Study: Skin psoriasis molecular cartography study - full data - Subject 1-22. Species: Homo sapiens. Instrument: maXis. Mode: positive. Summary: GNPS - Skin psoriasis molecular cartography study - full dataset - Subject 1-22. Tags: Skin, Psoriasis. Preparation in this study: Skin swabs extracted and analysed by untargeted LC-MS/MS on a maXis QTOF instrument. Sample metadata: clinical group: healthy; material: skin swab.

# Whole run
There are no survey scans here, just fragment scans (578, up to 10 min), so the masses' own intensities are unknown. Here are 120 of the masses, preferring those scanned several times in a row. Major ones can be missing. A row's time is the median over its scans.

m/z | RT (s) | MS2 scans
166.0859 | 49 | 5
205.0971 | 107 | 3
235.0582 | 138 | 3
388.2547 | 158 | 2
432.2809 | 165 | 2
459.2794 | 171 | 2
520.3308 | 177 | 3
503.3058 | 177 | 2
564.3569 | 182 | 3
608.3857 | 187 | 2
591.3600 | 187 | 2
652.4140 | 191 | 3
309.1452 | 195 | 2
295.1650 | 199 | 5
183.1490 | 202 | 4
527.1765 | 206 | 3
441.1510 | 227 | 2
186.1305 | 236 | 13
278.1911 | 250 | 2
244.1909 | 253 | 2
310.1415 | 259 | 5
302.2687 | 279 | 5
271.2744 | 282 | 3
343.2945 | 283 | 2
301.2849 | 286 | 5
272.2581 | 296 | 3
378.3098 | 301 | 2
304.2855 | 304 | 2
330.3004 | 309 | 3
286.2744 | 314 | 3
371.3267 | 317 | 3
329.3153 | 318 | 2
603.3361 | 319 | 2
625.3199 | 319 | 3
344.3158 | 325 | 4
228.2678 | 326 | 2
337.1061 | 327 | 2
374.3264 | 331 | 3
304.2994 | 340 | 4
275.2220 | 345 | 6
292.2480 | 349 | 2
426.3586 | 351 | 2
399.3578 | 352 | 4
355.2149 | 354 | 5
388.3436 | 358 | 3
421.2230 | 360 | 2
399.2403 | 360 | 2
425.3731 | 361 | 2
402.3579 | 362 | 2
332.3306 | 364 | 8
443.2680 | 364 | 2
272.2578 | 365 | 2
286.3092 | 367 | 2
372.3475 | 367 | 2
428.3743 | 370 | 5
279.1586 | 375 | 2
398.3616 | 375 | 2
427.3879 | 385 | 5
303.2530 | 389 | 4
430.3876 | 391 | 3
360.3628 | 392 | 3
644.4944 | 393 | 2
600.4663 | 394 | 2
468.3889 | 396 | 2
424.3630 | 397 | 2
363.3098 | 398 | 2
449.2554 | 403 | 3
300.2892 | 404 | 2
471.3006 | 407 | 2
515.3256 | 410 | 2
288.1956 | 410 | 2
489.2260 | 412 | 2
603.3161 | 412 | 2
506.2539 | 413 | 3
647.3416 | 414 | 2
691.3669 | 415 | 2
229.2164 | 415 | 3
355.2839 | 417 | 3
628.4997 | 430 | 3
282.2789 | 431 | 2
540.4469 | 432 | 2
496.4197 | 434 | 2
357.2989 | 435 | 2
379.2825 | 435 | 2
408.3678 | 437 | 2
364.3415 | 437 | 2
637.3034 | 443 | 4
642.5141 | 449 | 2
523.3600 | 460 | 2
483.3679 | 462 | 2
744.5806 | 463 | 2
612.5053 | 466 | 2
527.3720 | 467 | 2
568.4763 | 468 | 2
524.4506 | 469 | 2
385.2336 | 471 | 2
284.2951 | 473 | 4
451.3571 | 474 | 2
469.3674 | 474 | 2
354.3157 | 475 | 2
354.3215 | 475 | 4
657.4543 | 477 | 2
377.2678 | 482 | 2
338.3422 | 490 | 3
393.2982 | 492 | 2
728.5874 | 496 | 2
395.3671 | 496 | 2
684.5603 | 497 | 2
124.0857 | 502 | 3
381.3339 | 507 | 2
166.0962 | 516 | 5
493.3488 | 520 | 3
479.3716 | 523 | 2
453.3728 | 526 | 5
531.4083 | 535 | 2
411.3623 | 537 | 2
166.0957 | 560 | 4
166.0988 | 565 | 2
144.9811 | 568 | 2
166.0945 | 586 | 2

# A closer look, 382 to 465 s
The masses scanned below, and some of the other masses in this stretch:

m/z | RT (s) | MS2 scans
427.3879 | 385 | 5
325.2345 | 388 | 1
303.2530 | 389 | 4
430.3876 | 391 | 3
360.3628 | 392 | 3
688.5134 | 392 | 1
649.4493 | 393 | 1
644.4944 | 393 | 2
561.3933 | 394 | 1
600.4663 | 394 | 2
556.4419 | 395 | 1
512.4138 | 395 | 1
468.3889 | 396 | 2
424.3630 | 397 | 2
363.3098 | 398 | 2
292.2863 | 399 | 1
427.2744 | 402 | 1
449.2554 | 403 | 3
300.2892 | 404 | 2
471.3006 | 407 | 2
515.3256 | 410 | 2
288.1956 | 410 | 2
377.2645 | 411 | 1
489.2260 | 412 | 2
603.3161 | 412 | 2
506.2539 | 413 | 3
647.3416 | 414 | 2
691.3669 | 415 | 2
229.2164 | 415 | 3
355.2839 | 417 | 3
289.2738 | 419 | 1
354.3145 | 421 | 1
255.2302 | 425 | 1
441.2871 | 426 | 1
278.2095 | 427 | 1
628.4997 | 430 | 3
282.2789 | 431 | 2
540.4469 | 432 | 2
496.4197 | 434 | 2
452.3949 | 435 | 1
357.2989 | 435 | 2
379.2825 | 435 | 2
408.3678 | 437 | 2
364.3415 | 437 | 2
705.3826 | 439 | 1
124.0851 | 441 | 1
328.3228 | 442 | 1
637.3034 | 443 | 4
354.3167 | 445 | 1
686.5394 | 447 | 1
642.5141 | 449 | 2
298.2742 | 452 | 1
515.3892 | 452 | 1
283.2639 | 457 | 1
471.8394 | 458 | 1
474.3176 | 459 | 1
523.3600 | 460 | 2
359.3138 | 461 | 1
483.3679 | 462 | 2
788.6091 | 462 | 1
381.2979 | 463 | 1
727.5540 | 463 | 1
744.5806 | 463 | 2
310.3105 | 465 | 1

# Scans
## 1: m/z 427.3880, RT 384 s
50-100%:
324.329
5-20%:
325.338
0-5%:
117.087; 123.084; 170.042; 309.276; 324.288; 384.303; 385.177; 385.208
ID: Ion formula C25H51N2O3+; adduct and structure open. A better scan would help confirm this.

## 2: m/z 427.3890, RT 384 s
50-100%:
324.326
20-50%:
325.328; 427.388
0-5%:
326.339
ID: [M+H]+ of C25H50N2O3; a weak lead is carboxymethyl-dimethyl-[3-(octadecanoylamino)propyl]azanium, CCCCCCCCCCCCCCCCCC(=O)NCCC[N+](C)(C)CC(=O)[O-] or something close to it. (p = 0.60).
Annotated peaks:
- 324.326: C21H42NO+ (loss of C4H9NO2)
- 427.388: precursor

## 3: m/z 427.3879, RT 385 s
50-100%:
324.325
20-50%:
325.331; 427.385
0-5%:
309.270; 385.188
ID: [M+H]+ of C25H50N2O3; a weak lead is carboxymethyl-dimethyl-[3-(octadecanoylamino)propyl]azanium, CCCCCCCCCCCCCCCCCC(=O)NCCC[N+](C)(C)CC(=O)[O-] or something close to it. (p = 0.69).
Annotated peaks:
- 324.325: C21H42NO+ (loss of C4H9NO2)
- 427.385: precursor

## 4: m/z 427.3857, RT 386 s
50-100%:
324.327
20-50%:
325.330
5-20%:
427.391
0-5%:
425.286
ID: [M+H]+ of C25H50N2O3; a weak lead is carboxymethyl-dimethyl-[3-(octadecanoylamino)propyl]azanium, CCCCCCCCCCCCCCCCCC(=O)NCCC[N+](C)(C)CC(=O)[O-] or something close to it. A better scan would help confirm this. (p = 0.53).
Annotated peaks:
- 324.327: C21H42NO+ (loss of C4H9NO2)
- 427.391: precursor

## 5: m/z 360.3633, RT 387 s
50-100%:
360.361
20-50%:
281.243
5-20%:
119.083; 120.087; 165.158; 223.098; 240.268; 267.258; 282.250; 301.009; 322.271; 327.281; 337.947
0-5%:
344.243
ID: Ion formula C25H46N+; adduct and structure open. A better scan would help confirm this.

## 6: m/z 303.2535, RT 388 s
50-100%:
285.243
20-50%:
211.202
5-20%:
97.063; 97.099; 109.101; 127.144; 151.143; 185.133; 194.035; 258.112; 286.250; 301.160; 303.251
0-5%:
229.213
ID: Tentatively the lipid MG 14:0 (C17H34O4, [M+H]+). A better scan would help confirm this. (p = 0.60).
Annotated peaks:
- 109.101: C8H13+
- 285.243: C17H33O3+ (loss of H2O)
- 303.251: precursor

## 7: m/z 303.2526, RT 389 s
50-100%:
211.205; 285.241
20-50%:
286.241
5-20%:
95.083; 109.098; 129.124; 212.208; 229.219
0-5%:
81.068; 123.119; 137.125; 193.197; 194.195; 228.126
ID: Tentatively the lipid MG 14:0 (C17H34O4, [M+H]+). A better scan would help confirm this. (p = 0.55).
Annotated peaks:
- 211.205: C14H27O+ (loss of C3H8O3)
- 285.241: C17H33O3+ (loss of H2O)

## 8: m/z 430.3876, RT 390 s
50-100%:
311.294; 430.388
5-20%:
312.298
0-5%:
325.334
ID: [M]+ of C25H52NO4; a weak lead is bis(2-hydroxyethyl)-methyl-(2-octadecanoyloxyethyl)azanium, CCCCCCCCCCCCCCCCCC(=O)OCC[N+](C)(CCO)CCO or something close to it. (p = 0.62).
Annotated peaks:
- 311.294: C20H39O2+ (loss of C5H13NO2)
- 430.388: precursor

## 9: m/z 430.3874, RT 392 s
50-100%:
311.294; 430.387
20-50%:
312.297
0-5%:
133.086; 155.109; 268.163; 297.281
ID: Tentative composition C25H52NO4+. A better scan would help confirm this. (p = 0.79).
Annotated peaks:
- 311.294: C20H39O2+ (loss of C5H13NO2)
- 430.387: precursor

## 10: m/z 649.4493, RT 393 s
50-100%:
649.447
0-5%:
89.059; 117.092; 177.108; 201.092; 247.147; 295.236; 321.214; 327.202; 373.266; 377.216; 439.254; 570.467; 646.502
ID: Tentative composition C32H66NaO11+. This ion alone may not settle the call.

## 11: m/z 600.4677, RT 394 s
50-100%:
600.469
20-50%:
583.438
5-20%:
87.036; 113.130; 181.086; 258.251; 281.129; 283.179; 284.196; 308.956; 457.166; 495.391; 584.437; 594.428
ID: Tentative composition C30H66NO10+.

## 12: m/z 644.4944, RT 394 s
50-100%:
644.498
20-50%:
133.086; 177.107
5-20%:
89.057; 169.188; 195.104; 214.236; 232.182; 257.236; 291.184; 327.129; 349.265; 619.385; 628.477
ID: Tentative composition C32H70NO11+.

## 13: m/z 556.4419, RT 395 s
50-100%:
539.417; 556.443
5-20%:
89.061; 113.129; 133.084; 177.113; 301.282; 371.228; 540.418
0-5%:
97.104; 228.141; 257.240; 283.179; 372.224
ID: Likely formula C28H58O9 ([M+NH4]+, ion C28H62NO9+). A better scan would help confirm this. (p = 0.88).
Annotated peaks:
- 89.061: C4H9O2+
- 177.113: C8H17O4+
- 371.228: C16H35O9+ (loss of C12H27N)
- 372.224: C15H34NO9+ (loss of C13H28)
- 539.417: C28H59O9+ (loss of NH3)
- 556.443: precursor
Candidates for C28H58O9 [M+NH4]+, with the chance of each:
- Octaethylene glycol monododecyl ether, CCCCCCCCCCCCOCCOCCOCCOCCOCCOCCOCCOCCO, p=38%
- something else, p=62%

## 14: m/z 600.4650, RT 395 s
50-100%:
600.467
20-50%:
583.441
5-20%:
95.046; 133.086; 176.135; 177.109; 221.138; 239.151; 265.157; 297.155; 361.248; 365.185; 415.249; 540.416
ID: Ion formula C30H66NO10+; adduct and structure open. A better scan would help confirm this.

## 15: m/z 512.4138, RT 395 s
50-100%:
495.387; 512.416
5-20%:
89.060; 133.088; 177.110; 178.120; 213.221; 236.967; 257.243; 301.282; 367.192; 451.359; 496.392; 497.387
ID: [M+NH4]+ of C26H54O8; a weak lead is Dodecylheptaglycol, CCCCCCCCCCCCOCCOCCOCCOCCOCCOCCOCCO or something close to it. (p = 0.63). Class: Organooxygen compounds. A better scan would help confirm this.
Annotated peaks:
- 89.060: C4H9O2+
- 213.221: C14H29O+
- 495.387: C26H55O8+ (loss of NH3)
- 512.416: precursor

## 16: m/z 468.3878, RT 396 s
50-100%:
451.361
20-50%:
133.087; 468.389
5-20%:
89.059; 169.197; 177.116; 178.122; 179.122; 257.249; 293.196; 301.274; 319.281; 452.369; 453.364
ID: Likely formula C24H50O7 ([M+NH4]+, ion C24H54NO7+). A better scan would help confirm this. (p = 0.70).
Annotated peaks:
- 178.122: C11H16NO+
- 451.361: C24H51O7+ (loss of NH3)
- 468.389: precursor
Candidates for C24H50O7 [M+NH4]+, with the chance of each:
- Hexaethylene glycol monododecyl ether, CCCCCCCCCCCCOCCOCCOCCOCCOCCOCCO, p=24%
- something else, p=76%

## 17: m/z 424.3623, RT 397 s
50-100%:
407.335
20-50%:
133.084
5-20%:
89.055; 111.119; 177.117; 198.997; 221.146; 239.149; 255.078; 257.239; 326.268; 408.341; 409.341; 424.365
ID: [M+NH4]+ of C22H46O6; a weak lead is Laureth-5, CCCCCCCCCCCCOCCOCCOCCOCCOCCO or something close to it. (p = 0.62). Class: Organooxygen compounds.
Annotated peaks:
- 239.149: C10H23O6+ (loss of C12H27N)
- 326.268: C19H36NO3+
- 407.335: C22H47O6+ (loss of NH3)
- 424.365: precursor

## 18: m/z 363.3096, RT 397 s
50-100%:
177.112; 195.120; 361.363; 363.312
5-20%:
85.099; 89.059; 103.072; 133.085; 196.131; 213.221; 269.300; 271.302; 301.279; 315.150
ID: Ion formula C20H43O5+; adduct and structure open.

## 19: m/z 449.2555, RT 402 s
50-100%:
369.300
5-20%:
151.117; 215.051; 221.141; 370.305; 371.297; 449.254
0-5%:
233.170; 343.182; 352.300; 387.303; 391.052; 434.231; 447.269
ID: Ion formula C20H42NaO7S+; adduct and structure open. A better scan would help confirm this.

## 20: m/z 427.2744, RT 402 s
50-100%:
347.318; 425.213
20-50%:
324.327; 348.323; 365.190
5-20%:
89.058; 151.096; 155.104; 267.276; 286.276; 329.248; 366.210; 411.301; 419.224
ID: Tentative composition C20H43O7S+. A better scan would help confirm this.

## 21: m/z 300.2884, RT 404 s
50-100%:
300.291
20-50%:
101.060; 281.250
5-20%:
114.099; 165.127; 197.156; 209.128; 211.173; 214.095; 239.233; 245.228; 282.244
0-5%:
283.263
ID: Ion formula C18H38NO2+; adduct and structure open. A better scan would help confirm this.

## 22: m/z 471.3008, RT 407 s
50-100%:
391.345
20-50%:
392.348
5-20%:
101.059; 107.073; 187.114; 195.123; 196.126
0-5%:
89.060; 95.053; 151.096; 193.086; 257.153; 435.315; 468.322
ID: Tentative composition C22H47O8S+. A better scan would help confirm this.

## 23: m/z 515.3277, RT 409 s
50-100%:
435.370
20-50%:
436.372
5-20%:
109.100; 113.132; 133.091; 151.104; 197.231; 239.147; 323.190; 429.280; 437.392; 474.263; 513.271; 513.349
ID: Tentative composition C24H51O9S+. A better scan would help confirm this. (p = 0.71).
Annotated peaks:
- 113.132: C8H17+
- 323.190: C15H31O5S+ (loss of C9H20O4)
- 435.370: C24H51O6+ (loss of SO3)
Candidates for C24H50O9S [M+H]+, with the chance of each:
- CCCCCCCCCCCCCCOCCOCCOCCOCCOCCOS(=O)(=O)O, p=27%
- CCCCCCCCCCOCCCOCCCOCCCOCCCOCCOS(=O)(=O)O, p=8%
- something else, p=65%

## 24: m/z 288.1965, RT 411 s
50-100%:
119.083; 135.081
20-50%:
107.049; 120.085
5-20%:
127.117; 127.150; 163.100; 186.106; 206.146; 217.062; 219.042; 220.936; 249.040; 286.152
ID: Tentative composition C18H26NO2+. Some main peaks are unassigned, so the spectrum may be mixed.

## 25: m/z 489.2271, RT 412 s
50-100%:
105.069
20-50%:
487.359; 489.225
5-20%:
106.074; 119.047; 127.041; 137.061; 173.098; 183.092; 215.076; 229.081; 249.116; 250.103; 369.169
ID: Tentative composition C30H33O6+. This ion alone may not settle the call. (p = 0.90).
Annotated peaks:
- 105.069: C8H9+
- 369.169: C22H25O5+ (loss of C8H8O)
- 489.225: precursor

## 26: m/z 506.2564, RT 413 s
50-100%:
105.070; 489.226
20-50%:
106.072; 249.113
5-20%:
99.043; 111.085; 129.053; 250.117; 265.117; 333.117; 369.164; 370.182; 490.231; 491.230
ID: Likely formula C30H32O6 ([M+NH4]+, ion C30H36NO6+). (p = 0.87).
Annotated peaks:
- 99.043: C5H7O2+
- 105.070: C8H9+
- 129.053: C6H9O3+
- 249.113: C14H17O4+
- 370.182: C25H24NO2+ (loss of C5H12O4)
- 489.226: C30H33O6+ (loss of NH3)
Candidates for C30H32O6 [M+NH4]+, with the chance of each:
- Cc1ccc(C2OCC(C3OC(c4ccc(C)cc4)OC4COC(c5ccc(C)cc5)OC43)O2)cc1, p=21%
- something else, p=79%

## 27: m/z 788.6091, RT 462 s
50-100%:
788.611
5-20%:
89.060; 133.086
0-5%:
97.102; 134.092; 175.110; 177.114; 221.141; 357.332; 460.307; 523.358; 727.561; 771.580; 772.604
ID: Tentative composition C40H86NO13+. (p = 0.75).
Annotated peaks:
- 89.060: C4H9O2+
- 133.086: C6H13O3+
- 175.110: C12H15O+
- 177.114: C11H15NO+•
- 221.141: C13H19NO2+•
- 727.561: C38H79O12+ (loss of C2H7NO)
- 771.580: C40H83O13+ (loss of NH3)
- 788.611: precursor

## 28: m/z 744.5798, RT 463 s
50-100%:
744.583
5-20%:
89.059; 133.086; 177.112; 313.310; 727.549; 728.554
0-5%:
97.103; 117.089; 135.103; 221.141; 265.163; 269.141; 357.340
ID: Tentative composition C38H82NO12+. (p = 0.75).
Annotated peaks:
- 89.059: C4H9O2+
- 133.086: C6H13O3+
- 177.112: C8H17O4+
- 221.141: C13H19NO2+•
- 265.163: C12H25O6+
- 269.141: C17H19NO2+•
- 313.310: C20H41O2+
- 357.340: C25H43N+•
- 728.554: C37H78NO12+ (loss of CH4)
- 744.583: precursor

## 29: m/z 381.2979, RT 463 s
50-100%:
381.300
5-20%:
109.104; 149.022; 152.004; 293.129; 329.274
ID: Ion formula C21H42NaO4+; adduct and structure open. This ion alone may not settle the call.

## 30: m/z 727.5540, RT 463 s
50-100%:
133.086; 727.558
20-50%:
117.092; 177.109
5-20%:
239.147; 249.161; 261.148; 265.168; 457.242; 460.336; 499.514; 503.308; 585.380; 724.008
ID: Tentative composition C38H79O12+. This ion alone may not settle the call.

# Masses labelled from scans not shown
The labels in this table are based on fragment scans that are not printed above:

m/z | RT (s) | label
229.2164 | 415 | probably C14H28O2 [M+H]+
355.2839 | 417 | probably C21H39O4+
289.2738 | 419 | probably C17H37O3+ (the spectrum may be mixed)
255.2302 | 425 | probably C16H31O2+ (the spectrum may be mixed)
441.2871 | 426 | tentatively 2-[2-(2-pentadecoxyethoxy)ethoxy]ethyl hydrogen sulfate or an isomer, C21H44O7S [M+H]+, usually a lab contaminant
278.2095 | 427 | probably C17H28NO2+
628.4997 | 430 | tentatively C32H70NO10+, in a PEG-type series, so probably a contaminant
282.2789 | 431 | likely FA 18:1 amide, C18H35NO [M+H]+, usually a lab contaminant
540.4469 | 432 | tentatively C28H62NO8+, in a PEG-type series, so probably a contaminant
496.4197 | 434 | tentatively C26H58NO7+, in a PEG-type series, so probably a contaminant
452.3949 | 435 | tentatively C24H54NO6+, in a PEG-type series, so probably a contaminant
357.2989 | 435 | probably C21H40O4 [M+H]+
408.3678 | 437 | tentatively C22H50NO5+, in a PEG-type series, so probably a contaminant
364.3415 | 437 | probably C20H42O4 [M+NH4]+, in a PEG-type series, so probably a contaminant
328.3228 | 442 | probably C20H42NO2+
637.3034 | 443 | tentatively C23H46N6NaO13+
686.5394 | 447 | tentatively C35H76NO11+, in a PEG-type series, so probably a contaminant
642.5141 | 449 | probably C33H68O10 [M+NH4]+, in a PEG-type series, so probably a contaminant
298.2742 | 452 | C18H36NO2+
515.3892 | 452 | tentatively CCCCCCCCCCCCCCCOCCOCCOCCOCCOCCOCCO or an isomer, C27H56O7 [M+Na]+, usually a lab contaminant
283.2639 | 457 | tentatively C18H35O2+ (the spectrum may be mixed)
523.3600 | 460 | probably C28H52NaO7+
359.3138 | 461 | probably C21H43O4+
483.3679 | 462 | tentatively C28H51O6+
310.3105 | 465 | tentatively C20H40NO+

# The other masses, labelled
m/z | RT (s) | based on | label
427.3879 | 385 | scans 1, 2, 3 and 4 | tentatively carboxymethyl-dimethyl-[3-(octadecanoylamino)propyl]azanium or an isomer, C25H50N2O3 [M+H]+, usually a lab contaminant
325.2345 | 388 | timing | probably [M+Na]+ of the molecule that gives 303.2530 (tentatively MG 14:0)
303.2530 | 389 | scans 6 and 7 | tentatively MG 14:0, C17H34O4 [M+H]+
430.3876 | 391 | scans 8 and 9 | tentatively bis(2-hydroxyethyl)-methyl-(2-octadecanoyloxyethyl)azanium or an isomer, C25H52NO4 [M]+, usually a lab contaminant
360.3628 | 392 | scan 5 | probably C25H46N+
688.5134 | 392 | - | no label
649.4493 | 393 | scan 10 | tentatively C32H66NaO11+
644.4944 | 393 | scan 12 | tentatively C32H70NO11+, in a PEG-type series, so probably a contaminant
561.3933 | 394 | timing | probably [M+Na]+ of the molecule that gives 556.4419 (C28H58O9), in a PEG-type series, so probably a contaminant
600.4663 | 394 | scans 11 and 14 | tentatively C30H66NO10+, in a PEG-type series, so probably a contaminant
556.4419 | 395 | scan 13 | probably C28H58O9 [M+NH4]+, in a PEG-type series, so probably a contaminant
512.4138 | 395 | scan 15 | tentatively Dodecylheptaglycol or an isomer, C26H54O8 [M+NH4]+, usually a lab contaminant
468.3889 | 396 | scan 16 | probably C24H50O7 [M+NH4]+, in a PEG-type series, so probably a contaminant
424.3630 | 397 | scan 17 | tentatively Laureth-5 or an isomer, C22H46O6 [M+NH4]+, usually a lab contaminant
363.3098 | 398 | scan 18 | probably C20H43O5+
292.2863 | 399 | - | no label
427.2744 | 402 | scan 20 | tentatively C20H43O7S+
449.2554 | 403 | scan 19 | probably C20H42NaO7S+
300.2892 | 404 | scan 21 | probably C18H38NO2+
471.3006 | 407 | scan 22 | tentatively C22H47O8S+
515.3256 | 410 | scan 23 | tentatively C24H51O9S+
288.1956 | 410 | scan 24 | tentatively C18H26NO2+ (the spectrum may be mixed)
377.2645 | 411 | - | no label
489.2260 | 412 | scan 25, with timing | probably [M+H]+ of the molecule that gives 506.2539 (C30H32O6)
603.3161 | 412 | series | likely a PEG-type polymer or detergent, in a series with steps of C2H4O
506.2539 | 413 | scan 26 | probably C30H32O6 [M+NH4]+
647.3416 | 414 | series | likely a PEG-type polymer or detergent, in a series with steps of C2H4O
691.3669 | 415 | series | likely a PEG-type polymer or detergent, in a series with steps of C2H4O
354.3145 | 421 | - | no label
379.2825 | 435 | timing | probably [M+Na]+ of the molecule that gives 357.2989 (C21H40O4)
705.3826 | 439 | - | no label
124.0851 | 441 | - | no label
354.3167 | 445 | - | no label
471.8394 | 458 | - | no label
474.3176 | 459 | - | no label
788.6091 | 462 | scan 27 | tentatively C40H86NO13+
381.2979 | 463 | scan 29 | probably C21H42NaO4+
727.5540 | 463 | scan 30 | tentatively C38H79O12+
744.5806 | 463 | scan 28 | tentatively C38H82NO12+

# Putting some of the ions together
- At 389 s, 2 masses probably come from one molecule, tentatively MG 14:0 (C17H34O4): 303.2530 [M+H]+ and 325.2345 [M+Na]+.
- At 395 s, 2 masses probably come from one molecule, C28H58O9, in a PEG-type series, so probably a contaminant: 556.4419 [M+NH4]+ and 561.3933 [M+Na]+.
- At 413 s, 2 masses probably come from one molecule, C30H32O6: 506.2539 [M+NH4]+ and 489.2260 [M+H]+.
- At 435 s, 2 masses probably come from one molecule, C21H40O4: 357.2989 [M+H]+ and 379.2825 [M+Na]+.